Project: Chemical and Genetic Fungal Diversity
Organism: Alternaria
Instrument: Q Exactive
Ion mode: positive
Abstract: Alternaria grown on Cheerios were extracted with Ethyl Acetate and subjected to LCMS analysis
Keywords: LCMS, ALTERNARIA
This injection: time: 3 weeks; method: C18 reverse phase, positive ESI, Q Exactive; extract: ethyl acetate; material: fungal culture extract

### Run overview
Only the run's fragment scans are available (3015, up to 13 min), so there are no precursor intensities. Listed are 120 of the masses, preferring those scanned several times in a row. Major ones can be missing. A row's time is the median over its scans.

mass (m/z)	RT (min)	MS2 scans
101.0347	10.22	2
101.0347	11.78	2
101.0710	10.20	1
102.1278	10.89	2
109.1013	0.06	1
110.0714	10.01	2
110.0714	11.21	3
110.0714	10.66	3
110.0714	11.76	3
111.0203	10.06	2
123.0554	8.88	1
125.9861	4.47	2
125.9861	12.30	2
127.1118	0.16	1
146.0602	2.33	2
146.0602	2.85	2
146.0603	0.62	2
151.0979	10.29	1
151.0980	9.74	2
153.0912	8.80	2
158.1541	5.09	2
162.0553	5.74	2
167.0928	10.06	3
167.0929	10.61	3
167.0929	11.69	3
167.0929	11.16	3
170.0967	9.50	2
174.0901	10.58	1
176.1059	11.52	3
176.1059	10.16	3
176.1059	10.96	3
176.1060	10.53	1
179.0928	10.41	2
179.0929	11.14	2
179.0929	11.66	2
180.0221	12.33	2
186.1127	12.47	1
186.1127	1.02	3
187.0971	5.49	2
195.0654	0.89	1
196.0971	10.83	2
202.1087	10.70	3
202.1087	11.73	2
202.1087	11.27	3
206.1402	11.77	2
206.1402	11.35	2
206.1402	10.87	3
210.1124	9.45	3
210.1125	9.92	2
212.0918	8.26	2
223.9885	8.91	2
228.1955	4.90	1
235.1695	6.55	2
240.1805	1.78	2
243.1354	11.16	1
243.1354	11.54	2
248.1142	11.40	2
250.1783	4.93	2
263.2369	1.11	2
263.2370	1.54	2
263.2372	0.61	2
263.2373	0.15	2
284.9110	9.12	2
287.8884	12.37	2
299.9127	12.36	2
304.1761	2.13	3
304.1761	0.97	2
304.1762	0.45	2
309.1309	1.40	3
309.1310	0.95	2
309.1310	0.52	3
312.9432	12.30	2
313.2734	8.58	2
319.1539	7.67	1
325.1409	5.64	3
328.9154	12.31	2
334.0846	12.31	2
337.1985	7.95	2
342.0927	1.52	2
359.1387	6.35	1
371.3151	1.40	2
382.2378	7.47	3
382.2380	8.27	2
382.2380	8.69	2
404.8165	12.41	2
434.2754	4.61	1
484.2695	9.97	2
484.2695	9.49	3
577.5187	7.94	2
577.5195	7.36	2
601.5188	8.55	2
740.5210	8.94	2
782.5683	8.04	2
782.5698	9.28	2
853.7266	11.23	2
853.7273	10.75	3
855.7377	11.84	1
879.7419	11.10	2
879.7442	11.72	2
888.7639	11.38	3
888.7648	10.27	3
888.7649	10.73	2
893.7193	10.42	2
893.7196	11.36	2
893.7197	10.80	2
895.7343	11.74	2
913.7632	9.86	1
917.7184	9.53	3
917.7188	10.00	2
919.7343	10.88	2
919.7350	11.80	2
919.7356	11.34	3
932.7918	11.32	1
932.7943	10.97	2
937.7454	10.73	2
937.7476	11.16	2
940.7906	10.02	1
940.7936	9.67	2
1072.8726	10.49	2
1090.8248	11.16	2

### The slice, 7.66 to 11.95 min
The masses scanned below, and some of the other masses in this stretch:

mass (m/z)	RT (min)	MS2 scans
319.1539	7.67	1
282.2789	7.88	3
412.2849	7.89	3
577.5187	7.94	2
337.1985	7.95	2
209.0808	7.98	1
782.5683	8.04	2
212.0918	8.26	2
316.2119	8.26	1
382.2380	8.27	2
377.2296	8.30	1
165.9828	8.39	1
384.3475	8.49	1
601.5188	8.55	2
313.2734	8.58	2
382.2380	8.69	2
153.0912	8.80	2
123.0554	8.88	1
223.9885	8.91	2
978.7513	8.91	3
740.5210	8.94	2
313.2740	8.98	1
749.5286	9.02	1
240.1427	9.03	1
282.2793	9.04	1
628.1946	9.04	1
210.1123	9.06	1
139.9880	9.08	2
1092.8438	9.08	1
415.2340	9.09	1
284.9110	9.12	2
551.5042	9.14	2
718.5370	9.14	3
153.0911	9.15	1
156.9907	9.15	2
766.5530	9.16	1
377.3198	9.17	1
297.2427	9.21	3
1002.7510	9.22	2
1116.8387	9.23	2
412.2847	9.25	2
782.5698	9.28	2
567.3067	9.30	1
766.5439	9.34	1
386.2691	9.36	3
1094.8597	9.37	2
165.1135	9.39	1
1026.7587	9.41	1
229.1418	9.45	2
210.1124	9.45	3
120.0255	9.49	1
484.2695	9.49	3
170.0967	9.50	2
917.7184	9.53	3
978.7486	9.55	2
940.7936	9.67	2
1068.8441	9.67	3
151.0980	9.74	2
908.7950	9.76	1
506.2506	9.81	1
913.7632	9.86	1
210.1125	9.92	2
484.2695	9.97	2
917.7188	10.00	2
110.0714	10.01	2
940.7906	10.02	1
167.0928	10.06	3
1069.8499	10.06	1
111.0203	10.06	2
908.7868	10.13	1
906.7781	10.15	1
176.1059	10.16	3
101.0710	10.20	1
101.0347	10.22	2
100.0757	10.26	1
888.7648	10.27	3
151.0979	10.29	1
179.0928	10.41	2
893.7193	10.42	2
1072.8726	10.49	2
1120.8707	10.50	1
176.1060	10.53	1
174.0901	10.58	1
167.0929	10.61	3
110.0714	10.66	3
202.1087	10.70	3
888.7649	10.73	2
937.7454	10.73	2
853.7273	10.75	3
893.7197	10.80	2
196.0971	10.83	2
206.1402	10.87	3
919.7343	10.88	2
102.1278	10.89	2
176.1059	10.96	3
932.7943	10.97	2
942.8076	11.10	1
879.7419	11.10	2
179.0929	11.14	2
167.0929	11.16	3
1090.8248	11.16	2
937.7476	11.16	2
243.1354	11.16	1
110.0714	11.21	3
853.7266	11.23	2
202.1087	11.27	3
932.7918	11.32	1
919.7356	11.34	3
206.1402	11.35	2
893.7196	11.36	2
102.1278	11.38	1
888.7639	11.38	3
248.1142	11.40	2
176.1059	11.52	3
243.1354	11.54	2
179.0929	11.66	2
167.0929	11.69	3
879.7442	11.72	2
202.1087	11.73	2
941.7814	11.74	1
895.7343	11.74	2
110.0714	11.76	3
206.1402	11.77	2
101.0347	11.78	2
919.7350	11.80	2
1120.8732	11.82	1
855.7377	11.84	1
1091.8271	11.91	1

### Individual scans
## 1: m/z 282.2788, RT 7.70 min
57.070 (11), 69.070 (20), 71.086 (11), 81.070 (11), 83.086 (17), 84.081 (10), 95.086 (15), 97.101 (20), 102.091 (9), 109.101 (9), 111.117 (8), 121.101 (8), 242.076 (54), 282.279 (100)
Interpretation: Ion formula C18H36NO+; adduct and structure open. Estimated probability 0.99. Class: Fatty Acyls.
Peak assignments:
- 57.070: C4H9+
- 69.070: C5H9+
- 71.086: C5H11+
- 81.070: C6H9+
- 83.086: C6H11+
- 84.081: C5H10N+
- 95.086: C7H11+
- 97.101: C7H13+
- 102.091: C5H12NO+
- 109.101: C8H13+
- 111.117: C8H15+
- 121.101: C9H13+
- 282.279: C18H36NO+ precursor

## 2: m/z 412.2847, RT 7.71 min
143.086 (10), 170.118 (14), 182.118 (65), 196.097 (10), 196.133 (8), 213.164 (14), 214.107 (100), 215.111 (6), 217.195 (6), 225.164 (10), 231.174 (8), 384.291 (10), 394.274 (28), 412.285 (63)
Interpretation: Ion formula C26H38NO3+; adduct and structure open. Estimated probability 0.99.
Peak assignments:
- 143.086: C11H11+
- 170.118: C9H16NO2+
- 182.118: C10H16NO2+
- 196.097: C10H14NO3+
- 196.133: C11H18NO2+
- 213.164: C16H21+
- 217.195: C16H25+
- 225.164: C17H21+
- 231.174: C16H23O+
- 384.291: C25H38NO2+ (loss of CO)
- 394.274: C26H36NO2+ (loss of H2O)
- 412.285: C26H38NO3+ precursor

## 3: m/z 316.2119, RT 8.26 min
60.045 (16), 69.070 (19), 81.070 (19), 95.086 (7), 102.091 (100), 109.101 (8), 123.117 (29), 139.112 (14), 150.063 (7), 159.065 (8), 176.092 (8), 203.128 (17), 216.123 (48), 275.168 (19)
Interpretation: Formula candidates: C16H30NO5+ 0.80. The first would be C16H29NO5 as [M+H]+. Under C16H30NO5+: assigned ions: 216.123 C10H18NO4+, 203.128 C10H19O4+, 176.092 C7H14NO4+, 159.065 C7H11O4+, 139.112 C9H15O+, 123.117 C9H15+, 109.101 C8H13+, 102.091 C5H12NO+, 95.086 C7H11+, 81.070 C6H9+, 69.070 C5H9+, 60.045 C2H6NO+. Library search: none.

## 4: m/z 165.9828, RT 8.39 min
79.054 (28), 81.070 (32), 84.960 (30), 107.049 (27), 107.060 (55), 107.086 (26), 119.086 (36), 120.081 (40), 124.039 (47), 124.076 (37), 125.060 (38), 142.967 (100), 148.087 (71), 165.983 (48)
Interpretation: No formula scored well. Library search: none.

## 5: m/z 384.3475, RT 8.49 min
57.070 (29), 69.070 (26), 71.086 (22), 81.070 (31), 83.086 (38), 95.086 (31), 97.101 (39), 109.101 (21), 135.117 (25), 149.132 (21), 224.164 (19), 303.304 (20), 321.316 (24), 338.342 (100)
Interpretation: C23H46NO3+; most likely C23H45NO3 as [M+H]+. No structure assigned. Estimated probability 0.94.
Peak assignments:
- 57.070: C4H9+
- 69.070: C5H9+
- 71.086: C5H11+
- 81.070: C6H9+
- 83.086: C6H11+
- 95.086: C7H11+
- 97.101: C7H13+
- 109.101: C8H13+
- 135.117: C10H15+
- 149.132: C11H17+
- 303.304: C22H39+
- 321.316: C22H41O+ (loss of CH5NO2)
- 338.342: C22H44NO+ (loss of CH2O2)
Structure candidates for C23H45NO3 [M+H]+, most likely first:
- 23-amino-23-oxotricosanoic acid, NC(=O)CCCCCCCCCCCCCCCCCCCCCC(=O)O (18%)
- N-Stearoyl valine, CCCCCCCCCCCCCCCCCC(=O)NC(C(=O)O)C(C)C (5%)
- other (77%)

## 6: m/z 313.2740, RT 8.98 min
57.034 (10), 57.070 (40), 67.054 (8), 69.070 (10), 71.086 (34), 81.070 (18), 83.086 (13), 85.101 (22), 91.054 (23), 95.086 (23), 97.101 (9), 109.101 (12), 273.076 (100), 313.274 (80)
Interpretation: Ion formula C19H37O3+; adduct and structure open. Estimated probability 1.00.
Peak assignments:
- 57.034: C3H5O+
- 57.070: C4H9+
- 67.054: C5H7+
- 69.070: C5H9+
- 71.086: C5H11+
- 81.070: C6H9+
- 83.086: C6H11+
- 85.101: C6H13+
- 91.054: C7H7+
- 95.086: C7H11+
- 97.101: C7H13+
- 109.101: C8H13+
- 313.274: C19H37O3+ precursor

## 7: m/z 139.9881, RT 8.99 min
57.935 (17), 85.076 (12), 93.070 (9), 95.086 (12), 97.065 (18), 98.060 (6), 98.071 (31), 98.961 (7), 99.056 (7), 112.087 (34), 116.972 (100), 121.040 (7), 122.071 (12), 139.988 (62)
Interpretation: No formula scored well. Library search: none.

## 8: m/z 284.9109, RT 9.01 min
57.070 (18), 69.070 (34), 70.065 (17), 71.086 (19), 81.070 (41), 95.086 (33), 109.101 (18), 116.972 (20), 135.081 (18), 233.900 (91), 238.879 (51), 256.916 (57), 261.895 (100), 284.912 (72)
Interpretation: Reads as inorganic or metal-containing ion. This scan alone may not settle the call. Estimated probability 0.78.

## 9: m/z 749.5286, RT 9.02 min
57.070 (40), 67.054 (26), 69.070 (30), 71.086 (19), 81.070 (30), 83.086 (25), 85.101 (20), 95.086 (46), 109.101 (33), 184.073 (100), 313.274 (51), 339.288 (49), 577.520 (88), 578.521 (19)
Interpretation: By mass alone: 109.101 C8H13+, 95.086 C7H11+, 85.101 C6H13+, 83.086 C6H11+, 81.070 C6H9+, 71.086 C5H11+, 69.070 C5H9+, 67.054 C5H7+, 57.070 C4H9+. No formula scored well. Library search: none.

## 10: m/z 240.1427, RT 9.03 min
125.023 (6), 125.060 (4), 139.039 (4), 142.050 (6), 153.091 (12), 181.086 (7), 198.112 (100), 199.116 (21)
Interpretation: Best ion formula, uncertain: C12H19N2O3+. The selected precursor is its M+1 isotope peak. Estimated probability 0.85.

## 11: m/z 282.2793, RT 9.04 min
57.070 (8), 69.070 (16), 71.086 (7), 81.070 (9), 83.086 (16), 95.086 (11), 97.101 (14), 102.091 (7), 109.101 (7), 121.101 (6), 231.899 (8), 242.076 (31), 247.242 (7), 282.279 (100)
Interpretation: Ion formula C18H36NO+; adduct and structure open. Estimated probability 0.99.
Peak assignments:
- 57.070: C4H9+
- 69.070: C5H9+
- 71.086: C5H11+
- 81.070: C6H9+
- 83.086: C6H11+
- 95.086: C7H11+
- 97.101: C7H13+
- 102.091: C5H12NO+
- 109.101: C8H13+
- 121.101: C9H13+
- 247.242: C18H31+ (loss of H2O + NH3)
- 282.279: C18H36NO+ precursor

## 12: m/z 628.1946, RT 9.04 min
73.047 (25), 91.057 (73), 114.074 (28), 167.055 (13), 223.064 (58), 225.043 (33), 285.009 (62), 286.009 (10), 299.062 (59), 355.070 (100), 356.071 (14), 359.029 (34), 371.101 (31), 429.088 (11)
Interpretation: Reads as siloxane background ion. Estimated probability 0.95.

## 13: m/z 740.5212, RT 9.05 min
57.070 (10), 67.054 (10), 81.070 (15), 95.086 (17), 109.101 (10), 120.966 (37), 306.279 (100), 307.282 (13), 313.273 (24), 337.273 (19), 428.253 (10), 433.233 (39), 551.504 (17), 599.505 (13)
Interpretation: [M+H]+ of C41H74NO8P; a weak lead is LNAPE 18:2/N-18:2, CCCCCC=CCC=CCCCCCCCC(=O)NCCOP(=O)(O)OCC(O)COC(=O)CCCCCCCC=CCC=CCCCCC or something close to it. Estimated probability 0.57.
Peak assignments:
- 57.070: C4H9+
- 67.054: C5H7+
- 81.070: C6H9+
- 95.086: C7H11+
- 109.101: C8H13+
- 306.279: C20H36NO+
- 313.273: C19H37O3+
- 337.273: C21H37O3+
- 551.504: C35H67O4+
- 599.505: C39H67O4+

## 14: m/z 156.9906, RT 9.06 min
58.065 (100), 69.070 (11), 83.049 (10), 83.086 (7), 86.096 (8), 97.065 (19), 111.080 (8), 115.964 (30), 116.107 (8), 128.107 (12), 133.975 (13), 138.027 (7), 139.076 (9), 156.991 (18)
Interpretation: No formula scored well. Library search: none.

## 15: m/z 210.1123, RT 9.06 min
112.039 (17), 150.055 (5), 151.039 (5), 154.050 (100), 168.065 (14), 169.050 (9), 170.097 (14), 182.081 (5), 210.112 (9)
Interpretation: C11H16NO3+; most likely C11H15NO3 as [M+H]+. No structure assigned. Estimated probability 0.87.
Peak assignments:
- 112.039: C5H6NO2+ (loss of C6H10O)
- 150.055: C8H8NO2+ (loss of C3H8O)
- 151.039: C8H7O3+ (loss of C3H9N)
- 154.050: C7H8NO3+ (loss of C4H8)
- 168.065: C8H10NO3+ (loss of C3H6)
- 182.081: C9H12NO3+ (loss of C2H4)
- 210.112: C11H16NO3+ precursor

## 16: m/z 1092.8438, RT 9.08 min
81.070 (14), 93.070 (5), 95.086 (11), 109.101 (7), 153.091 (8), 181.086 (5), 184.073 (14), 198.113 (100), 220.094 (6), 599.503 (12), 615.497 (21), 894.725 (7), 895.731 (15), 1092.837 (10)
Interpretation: By mass alone: 109.101 C8H13+, 95.086 C7H11+, 93.070 C7H9+, 81.070 C6H9+. No formula scored well. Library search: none.

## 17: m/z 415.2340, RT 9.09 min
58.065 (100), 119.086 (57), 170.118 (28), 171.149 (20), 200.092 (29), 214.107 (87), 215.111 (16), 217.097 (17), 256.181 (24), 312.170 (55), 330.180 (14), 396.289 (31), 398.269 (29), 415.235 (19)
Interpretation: [M+H]+ of C22H30N4O4; a weak lead is Tentoxin, CC(C)CC1NC(=O)C(C)N(C)C(=O)CNC(=O)C(=Cc2ccccc2)N(C)C1=O or something close to it. Estimated probability 0.51. Class: Carboxylic acids and derivatives.
Peak assignments:
- 58.065: C3H8N+
- 119.086: C9H11+
- 170.118: C9H16NO2+
- 171.149: C9H19N2O+
- 200.092: C9H14NO4+
- 214.107: C10H16NO4+
- 217.097: C12H13N2O2+
- 256.181: C16H22N3+
- 312.170: C18H22N3O2+
- 415.235: C22H31N4O4+ precursor

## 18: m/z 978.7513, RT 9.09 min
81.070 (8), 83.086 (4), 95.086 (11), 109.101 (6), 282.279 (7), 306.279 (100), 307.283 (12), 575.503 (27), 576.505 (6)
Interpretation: C57H105NO9P+; most likely C57H104NO9P as [M+H]+. No structure assigned. This scan alone may not settle the call. Estimated probability 0.89.
Peak assignments:
- 81.070: C6H9+
- 83.086: C6H11+
- 95.086: C7H11+
- 109.101: C8H13+
- 282.279: C18H36NO+
- 306.279: C20H36NO+
- 575.503: C37H67O4+

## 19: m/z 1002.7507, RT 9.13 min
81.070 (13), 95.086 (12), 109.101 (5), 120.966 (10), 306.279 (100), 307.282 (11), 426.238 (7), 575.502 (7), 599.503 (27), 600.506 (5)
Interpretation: By mass alone: 109.101 C8H13+, 95.086 C7H11+, 81.070 C6H9+. No formula scored well. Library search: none.

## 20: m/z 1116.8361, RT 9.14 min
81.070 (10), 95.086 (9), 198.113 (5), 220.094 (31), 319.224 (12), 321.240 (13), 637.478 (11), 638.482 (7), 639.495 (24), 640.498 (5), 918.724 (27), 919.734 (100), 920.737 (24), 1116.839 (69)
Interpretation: Best ion formula, uncertain: C67H116NNaO8P+. This ion alone may not settle the call.

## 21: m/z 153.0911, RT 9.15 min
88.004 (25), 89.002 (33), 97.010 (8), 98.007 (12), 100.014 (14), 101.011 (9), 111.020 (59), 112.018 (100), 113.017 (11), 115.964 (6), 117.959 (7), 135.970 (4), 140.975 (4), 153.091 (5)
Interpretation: Ion formula C9H13O2+; adduct and structure open. This scan alone may not settle the call. Much of the strong signal is not assigned to this ion.

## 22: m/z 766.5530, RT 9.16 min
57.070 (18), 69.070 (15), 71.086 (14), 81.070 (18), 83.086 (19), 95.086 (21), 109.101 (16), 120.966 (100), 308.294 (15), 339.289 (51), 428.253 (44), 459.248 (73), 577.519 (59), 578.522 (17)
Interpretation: By mass alone: 109.101 C8H13+, 95.086 C7H11+, 83.086 C6H11+, 81.070 C6H9+, 71.086 C5H11+, 69.070 C5H9+, 57.070 C4H9+. No formula scored well. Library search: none.

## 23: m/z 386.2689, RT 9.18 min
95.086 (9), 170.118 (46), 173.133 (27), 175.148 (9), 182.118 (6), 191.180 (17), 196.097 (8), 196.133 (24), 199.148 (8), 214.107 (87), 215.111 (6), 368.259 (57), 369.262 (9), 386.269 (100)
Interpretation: C24H36NO3+; most likely C24H35NO3 as [M+H]+. No structure assigned. Estimated probability 0.92.
Peak assignments:
- 95.086: C7H11+
- 170.118: C9H16NO2+
- 173.133: C13H17+
- 175.148: C13H19+
- 182.118: C10H16NO2+
- 191.180: C14H23+
- 196.097: C10H14NO3+
- 196.133: C11H18NO2+
- 199.148: C15H19+
- 368.259: C24H34NO2+ (loss of H2O)
- 386.269: C24H36NO3+ precursor

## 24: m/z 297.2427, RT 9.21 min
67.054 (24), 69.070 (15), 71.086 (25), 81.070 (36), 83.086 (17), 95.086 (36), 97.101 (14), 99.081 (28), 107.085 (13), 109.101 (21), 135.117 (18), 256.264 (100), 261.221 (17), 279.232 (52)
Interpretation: Ion formula C18H33O3+; adduct and structure open. Estimated probability 1.00.
Peak assignments:
- 67.054: C5H7+
- 69.070: C5H9+
- 71.086: C5H11+
- 81.070: C6H9+
- 83.086: C6H11+
- 95.086: C7H11+
- 97.101: C7H13+
- 99.081: C6H11O+
- 107.085: C8H11+
- 109.101: C8H13+
- 135.117: C10H15+
- 261.221: C18H29O+ (loss of 2 H2O)
- 279.232: C18H31O2+ (loss of H2O)

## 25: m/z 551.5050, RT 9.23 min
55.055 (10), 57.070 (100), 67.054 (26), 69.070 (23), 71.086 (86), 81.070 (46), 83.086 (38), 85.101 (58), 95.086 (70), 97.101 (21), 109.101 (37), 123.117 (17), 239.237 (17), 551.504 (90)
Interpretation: Best ion formula, uncertain: C35H67O4+.
Peak assignments:
- 55.055: C4H7+
- 57.070: C4H9+
- 67.054: C5H7+
- 69.070: C5H9+
- 71.086: C5H11+
- 81.070: C6H9+
- 83.086: C6H11+
- 85.101: C6H13+
- 95.086: C7H11+
- 97.101: C7H13+
- 109.101: C8H13+
- 123.117: C9H15+
- 239.237: C16H31O+
- 551.504: C35H67O4+ precursor

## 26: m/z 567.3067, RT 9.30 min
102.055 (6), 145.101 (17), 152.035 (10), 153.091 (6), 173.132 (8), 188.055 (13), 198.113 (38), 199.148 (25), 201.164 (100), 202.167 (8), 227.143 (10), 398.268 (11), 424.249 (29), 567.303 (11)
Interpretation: Best ion formula, uncertain: C32H43N2O7+. Estimated probability 0.58.
Peak assignments:
- 102.055: C4H8NO2+
- 145.101: C11H13+
- 152.035: C7H6NO3+
- 153.091: C9H13O2+
- 173.132: C13H17+
- 188.055: C7H10NO5+
- 198.113: C10H16NO3+
- 199.148: C15H19+
- 201.164: C15H21+
- 227.143: C16H19O+
- 398.268: C22H38O6+•
- 424.249: C26H34NO4+
- 567.303: C32H43N2O7+ precursor

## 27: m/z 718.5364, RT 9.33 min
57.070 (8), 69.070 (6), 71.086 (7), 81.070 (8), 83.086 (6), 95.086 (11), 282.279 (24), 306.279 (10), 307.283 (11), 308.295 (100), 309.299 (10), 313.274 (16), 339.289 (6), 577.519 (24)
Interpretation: C39H77NO8P+; most likely C39H76NO8P as [M+H]+. No structure assigned. Estimated probability 0.85.
Peak assignments:
- 57.070: C4H9+
- 69.070: C5H9+
- 71.086: C5H11+
- 81.070: C6H9+
- 83.086: C6H11+
- 95.086: C7H11+
- 282.279: C18H36NO+
- 306.279: C20H36NO+
- 308.295: C20H38NO+
- 313.274: C19H37O3+
- 339.289: C21H39O3+
- 577.519: C37H69O4+

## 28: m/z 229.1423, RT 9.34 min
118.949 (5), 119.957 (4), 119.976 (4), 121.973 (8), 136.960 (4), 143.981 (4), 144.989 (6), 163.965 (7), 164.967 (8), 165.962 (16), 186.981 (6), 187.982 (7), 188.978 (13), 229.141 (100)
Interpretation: No formula scored well. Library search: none.

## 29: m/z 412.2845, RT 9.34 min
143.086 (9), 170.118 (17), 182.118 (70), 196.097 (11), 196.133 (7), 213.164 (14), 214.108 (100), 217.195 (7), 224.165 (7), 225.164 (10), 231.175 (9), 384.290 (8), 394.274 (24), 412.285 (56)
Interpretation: Ion formula C26H38NO3+; adduct and structure open. Estimated probability 0.99.
Peak assignments:
- 143.086: C11H11+
- 170.118: C9H16NO2+
- 182.118: C10H16NO2+
- 196.097: C10H14NO3+
- 196.133: C11H18NO2+
- 213.164: C16H21+
- 217.195: C16H25+
- 224.165: C13H22NO2+
- 225.164: C17H21+
- 231.175: C16H23O+
- 384.290: C25H38NO2+ (loss of CO)
- 394.274: C26H36NO2+ (loss of H2O)
- 412.285: C26H38NO3+ precursor

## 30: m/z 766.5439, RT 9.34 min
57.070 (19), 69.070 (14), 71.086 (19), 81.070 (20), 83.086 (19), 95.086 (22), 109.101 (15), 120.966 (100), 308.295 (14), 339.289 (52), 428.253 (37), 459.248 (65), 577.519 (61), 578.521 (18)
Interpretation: By mass alone: 109.101 C8H13+, 95.086 C7H11+, 83.086 C6H11+, 81.070 C6H9+, 71.086 C5H11+, 69.070 C5H9+, 57.070 C4H9+. No formula scored well. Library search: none.

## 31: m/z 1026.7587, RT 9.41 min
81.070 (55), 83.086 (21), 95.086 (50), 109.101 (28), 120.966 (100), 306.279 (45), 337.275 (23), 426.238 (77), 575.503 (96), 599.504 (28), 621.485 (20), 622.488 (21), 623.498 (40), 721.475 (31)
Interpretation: By mass alone: 109.101 C8H13+, 95.086 C7H11+, 83.086 C6H11+, 81.070 C6H9+. No formula scored well. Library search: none.

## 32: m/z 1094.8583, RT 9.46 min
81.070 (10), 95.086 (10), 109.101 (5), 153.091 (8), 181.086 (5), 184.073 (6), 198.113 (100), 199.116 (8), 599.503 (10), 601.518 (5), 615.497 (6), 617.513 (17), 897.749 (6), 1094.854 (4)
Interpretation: By mass alone: 109.101 C8H13+, 95.086 C7H11+, 81.070 C6H9+. No formula scored well. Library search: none.

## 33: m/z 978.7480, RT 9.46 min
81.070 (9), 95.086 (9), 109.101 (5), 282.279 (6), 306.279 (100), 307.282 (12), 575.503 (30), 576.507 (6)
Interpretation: By mass alone: 109.101 C8H13+, 95.086 C7H11+, 81.070 C6H9+. No formula scored well. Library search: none.

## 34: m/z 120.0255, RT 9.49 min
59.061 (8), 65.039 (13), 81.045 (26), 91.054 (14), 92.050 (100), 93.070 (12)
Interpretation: No formula scored well. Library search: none.

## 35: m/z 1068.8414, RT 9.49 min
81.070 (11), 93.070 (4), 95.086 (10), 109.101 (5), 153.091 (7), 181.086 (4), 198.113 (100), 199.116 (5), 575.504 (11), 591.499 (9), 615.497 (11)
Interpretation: By mass alone: 153.091 C9H13O2+, 109.101 C8H13+, 95.086 C7H11+, 81.070 C6H9+. No formula scored well. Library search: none.

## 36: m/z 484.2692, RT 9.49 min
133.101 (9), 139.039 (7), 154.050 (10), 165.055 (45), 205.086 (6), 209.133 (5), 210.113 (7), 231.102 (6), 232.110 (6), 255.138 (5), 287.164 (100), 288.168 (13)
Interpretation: Formula candidates: C28H38NO6+ 0.78. Under C28H38NO6+: assigned product ions: 287.164 C18H23O3+, 255.138 C17H19O2+, 231.102 C14H15O3+, 210.113 C11H16NO3+, 209.133 C16H17+, 205.086 C12H13O3+, 165.055 C9H9O3+, 154.050 C7H8NO3+, 139.039 C7H7O3+, 133.101 C10H13+. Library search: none.

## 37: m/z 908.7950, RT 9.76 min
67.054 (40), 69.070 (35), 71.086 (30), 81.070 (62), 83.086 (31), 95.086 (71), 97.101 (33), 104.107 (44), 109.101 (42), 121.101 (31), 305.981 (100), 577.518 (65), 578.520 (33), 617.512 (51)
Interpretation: Best ion formula, uncertain: C55H106NO8+. Estimated probability 0.72.
Peak assignments:
- 67.054: C5H7+
- 69.070: C5H9+
- 71.086: C5H11+
- 81.070: C6H9+
- 83.086: C6H11+
- 95.086: C7H11+
- 97.101: C7H13+
- 109.101: C8H13+
- 121.101: C9H13+
- 577.518: C37H69O4+

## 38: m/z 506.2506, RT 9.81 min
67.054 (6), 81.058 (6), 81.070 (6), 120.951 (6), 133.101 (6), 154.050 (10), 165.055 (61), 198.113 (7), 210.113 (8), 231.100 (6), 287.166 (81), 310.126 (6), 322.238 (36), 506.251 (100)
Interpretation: By mass alone: 154.050 C7H8NO3+, 133.101 C10H13+, 81.070 C6H9+, 67.054 C5H7+. No formula scored well. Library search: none.

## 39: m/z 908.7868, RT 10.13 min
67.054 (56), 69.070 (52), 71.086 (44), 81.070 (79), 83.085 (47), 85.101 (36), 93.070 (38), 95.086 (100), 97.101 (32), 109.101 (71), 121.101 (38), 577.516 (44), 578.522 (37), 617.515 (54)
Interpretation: Ion formula C55H106NO8+; adduct and structure open. Estimated probability 0.92.
Peak assignments:
- 67.054: C5H7+
- 69.070: C5H9+
- 71.086: C5H11+
- 81.070: C6H9+
- 83.085: C6H11+
- 85.101: C6H13+
- 93.070: C7H9+
- 95.086: C7H11+
- 97.101: C7H13+
- 109.101: C8H13+
- 121.101: C9H13+

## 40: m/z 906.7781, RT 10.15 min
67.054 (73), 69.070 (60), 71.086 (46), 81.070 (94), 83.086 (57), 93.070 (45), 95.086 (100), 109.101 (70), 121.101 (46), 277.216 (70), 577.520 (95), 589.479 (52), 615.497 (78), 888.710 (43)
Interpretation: Ion formula C55H104NO8+; adduct and structure open. Estimated probability 0.93.
Peak assignments:
- 67.054: C5H7+
- 69.070: C5H9+
- 71.086: C5H11+
- 81.070: C6H9+
- 83.086: C6H11+
- 93.070: C7H9+
- 95.086: C7H11+
- 109.101: C8H13+
- 121.101: C9H13+
- 277.216: C18H29O2+
- 577.520: C37H69O4+

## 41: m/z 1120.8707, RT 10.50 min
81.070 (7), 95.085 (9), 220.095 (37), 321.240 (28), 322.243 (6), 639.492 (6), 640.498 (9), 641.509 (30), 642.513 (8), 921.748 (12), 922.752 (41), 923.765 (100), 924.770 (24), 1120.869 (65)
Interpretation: By mass alone: 95.085 C7H11+, 81.070 C6H9+. No formula scored well. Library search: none.

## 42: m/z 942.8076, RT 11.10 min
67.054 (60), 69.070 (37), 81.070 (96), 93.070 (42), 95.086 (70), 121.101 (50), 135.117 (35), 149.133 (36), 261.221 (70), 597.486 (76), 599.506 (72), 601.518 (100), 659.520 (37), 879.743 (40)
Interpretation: Best ion formula, uncertain: C59H108NO7+.
Peak assignments:
- 67.054: C5H7+
- 69.070: C5H9+
- 81.070: C6H9+
- 93.070: C7H9+
- 95.086: C7H11+
- 121.101: C9H13+
- 135.117: C10H15+
- 149.133: C11H17+
- 261.221: C18H29O+
- 597.486: C39H65O4+
- 599.506: C39H67O4+
- 601.518: C39H69O4+
- 879.743: C57H99O6+

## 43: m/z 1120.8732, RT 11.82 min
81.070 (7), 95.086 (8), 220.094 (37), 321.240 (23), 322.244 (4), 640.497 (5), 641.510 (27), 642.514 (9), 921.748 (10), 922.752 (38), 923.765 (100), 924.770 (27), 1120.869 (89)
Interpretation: By mass alone: 95.086 C7H11+, 81.070 C6H9+. No formula scored well. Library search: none.

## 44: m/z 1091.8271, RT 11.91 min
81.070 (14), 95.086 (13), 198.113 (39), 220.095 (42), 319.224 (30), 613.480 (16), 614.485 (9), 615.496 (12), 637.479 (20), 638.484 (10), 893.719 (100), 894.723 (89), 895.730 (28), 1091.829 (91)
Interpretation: By mass alone: 95.086 C7H11+, 81.070 C6H9+. No formula scored well. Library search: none.

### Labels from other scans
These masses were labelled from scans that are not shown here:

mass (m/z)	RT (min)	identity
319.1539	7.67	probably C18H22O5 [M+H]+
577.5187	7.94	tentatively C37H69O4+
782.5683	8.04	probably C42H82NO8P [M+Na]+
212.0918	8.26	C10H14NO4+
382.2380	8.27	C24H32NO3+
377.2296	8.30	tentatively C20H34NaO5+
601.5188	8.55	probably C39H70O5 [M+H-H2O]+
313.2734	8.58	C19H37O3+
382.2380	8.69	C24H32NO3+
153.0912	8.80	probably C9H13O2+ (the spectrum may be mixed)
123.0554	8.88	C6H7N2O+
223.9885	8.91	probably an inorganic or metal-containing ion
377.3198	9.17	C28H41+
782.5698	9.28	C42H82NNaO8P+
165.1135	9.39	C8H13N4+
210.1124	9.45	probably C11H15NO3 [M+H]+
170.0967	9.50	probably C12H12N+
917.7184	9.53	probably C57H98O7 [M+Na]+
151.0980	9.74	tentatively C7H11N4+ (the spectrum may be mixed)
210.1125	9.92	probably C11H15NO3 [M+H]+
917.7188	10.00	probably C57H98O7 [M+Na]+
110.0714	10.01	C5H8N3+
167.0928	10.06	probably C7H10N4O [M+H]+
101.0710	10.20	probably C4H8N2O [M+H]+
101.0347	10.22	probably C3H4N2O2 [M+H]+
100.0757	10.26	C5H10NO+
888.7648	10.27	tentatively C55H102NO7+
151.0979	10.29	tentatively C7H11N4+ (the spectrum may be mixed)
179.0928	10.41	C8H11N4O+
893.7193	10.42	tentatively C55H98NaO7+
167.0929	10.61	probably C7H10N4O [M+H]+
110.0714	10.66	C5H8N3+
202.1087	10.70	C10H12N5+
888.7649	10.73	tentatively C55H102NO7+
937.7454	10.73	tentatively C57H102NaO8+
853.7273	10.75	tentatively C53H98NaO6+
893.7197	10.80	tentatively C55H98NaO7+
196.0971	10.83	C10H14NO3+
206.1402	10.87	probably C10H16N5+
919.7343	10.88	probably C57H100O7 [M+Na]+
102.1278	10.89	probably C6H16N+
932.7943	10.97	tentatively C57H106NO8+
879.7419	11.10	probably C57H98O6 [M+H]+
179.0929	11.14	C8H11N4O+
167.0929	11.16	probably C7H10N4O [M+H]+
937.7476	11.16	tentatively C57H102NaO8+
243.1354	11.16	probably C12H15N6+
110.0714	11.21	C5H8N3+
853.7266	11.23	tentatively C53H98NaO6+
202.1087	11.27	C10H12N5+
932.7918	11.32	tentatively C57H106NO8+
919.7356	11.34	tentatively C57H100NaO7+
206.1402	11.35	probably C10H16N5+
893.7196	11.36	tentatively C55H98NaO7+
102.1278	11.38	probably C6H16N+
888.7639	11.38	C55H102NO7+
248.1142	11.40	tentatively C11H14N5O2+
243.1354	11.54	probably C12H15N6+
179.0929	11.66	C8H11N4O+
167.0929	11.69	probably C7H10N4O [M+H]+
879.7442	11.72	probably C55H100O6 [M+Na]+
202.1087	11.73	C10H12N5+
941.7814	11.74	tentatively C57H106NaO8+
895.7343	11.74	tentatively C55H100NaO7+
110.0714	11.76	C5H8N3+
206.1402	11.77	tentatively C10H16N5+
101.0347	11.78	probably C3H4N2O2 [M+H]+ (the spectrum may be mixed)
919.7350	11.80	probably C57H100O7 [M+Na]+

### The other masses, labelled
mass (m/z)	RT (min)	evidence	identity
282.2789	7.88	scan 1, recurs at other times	C18H36NO+ (perhaps background, or a peak's tail)
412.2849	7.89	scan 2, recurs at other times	C26H38NO3+ (perhaps background, or a peak's tail)
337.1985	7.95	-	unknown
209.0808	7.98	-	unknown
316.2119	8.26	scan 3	unknown
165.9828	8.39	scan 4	unknown
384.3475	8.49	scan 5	probably C23H45NO3 [M+H]+
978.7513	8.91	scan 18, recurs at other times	probably C57H104NO9P [M+H]+ (perhaps background, or a peak's tail)
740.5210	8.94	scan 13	tentatively LNAPE 18:2/N-18:2 or an isomer, C41H74NO8P [M+H]+
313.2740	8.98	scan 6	C19H37O3+
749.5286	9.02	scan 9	unknown
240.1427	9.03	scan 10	perhaps an isotope peak of C12H19N2O3+
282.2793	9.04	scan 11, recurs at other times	C18H36NO+ (perhaps background, or a peak's tail)
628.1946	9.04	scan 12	probably a siloxane background ion
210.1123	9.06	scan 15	probably C11H15NO3 [M+H]+
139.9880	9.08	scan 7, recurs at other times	unknown (perhaps background, or a peak's tail)
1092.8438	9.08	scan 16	unknown
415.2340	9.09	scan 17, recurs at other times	tentatively Tentoxin or an isomer, C22H30N4O4 [M+H]+ (perhaps background, or a peak's tail)
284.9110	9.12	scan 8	probably an inorganic or metal-containing ion
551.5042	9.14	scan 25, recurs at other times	tentatively C35H67O4+ (perhaps background, or a peak's tail)
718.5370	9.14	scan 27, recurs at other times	probably C39H76NO8P [M+H]+ (perhaps background, or a peak's tail)
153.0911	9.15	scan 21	probably C9H13O2+ (the spectrum may be mixed)
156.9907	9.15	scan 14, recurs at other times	unknown (perhaps background, or a peak's tail)
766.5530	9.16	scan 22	unknown
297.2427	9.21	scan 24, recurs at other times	C18H33O3+ (perhaps background, or a peak's tail)
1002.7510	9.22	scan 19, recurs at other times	unknown (perhaps background, or a peak's tail)
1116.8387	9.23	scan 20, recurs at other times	tentatively C67H116NNaO8P+ (perhaps background, or a peak's tail)
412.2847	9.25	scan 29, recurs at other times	C26H38NO3+ (perhaps background, or a peak's tail)
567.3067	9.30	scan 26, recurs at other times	tentatively C32H43N2O7+ (perhaps background, or a peak's tail)
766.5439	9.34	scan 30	unknown
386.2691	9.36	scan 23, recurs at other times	probably C24H35NO3 [M+H]+ (perhaps background, or a peak's tail)
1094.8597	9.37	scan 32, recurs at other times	unknown (perhaps background, or a peak's tail)
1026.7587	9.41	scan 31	unknown
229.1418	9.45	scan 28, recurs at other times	unknown (perhaps background, or a peak's tail)
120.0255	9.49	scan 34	unknown
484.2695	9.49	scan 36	unknown
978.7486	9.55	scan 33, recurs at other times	unknown (perhaps background, or a peak's tail)
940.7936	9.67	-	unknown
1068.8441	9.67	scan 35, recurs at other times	unknown (perhaps background, or a peak's tail)
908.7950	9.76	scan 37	tentatively C55H106NO8+
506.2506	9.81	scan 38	unknown
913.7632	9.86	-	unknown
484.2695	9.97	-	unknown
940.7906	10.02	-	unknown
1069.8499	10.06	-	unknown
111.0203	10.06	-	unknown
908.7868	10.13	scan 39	C55H106NO8+
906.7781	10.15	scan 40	C55H104NO8+
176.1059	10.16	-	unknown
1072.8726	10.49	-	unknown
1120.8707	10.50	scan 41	unknown
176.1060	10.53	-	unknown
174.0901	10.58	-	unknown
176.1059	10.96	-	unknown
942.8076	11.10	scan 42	tentatively C59H108NO7+
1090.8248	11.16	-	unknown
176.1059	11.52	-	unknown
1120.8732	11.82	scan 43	unknown
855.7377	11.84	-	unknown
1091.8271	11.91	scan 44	unknown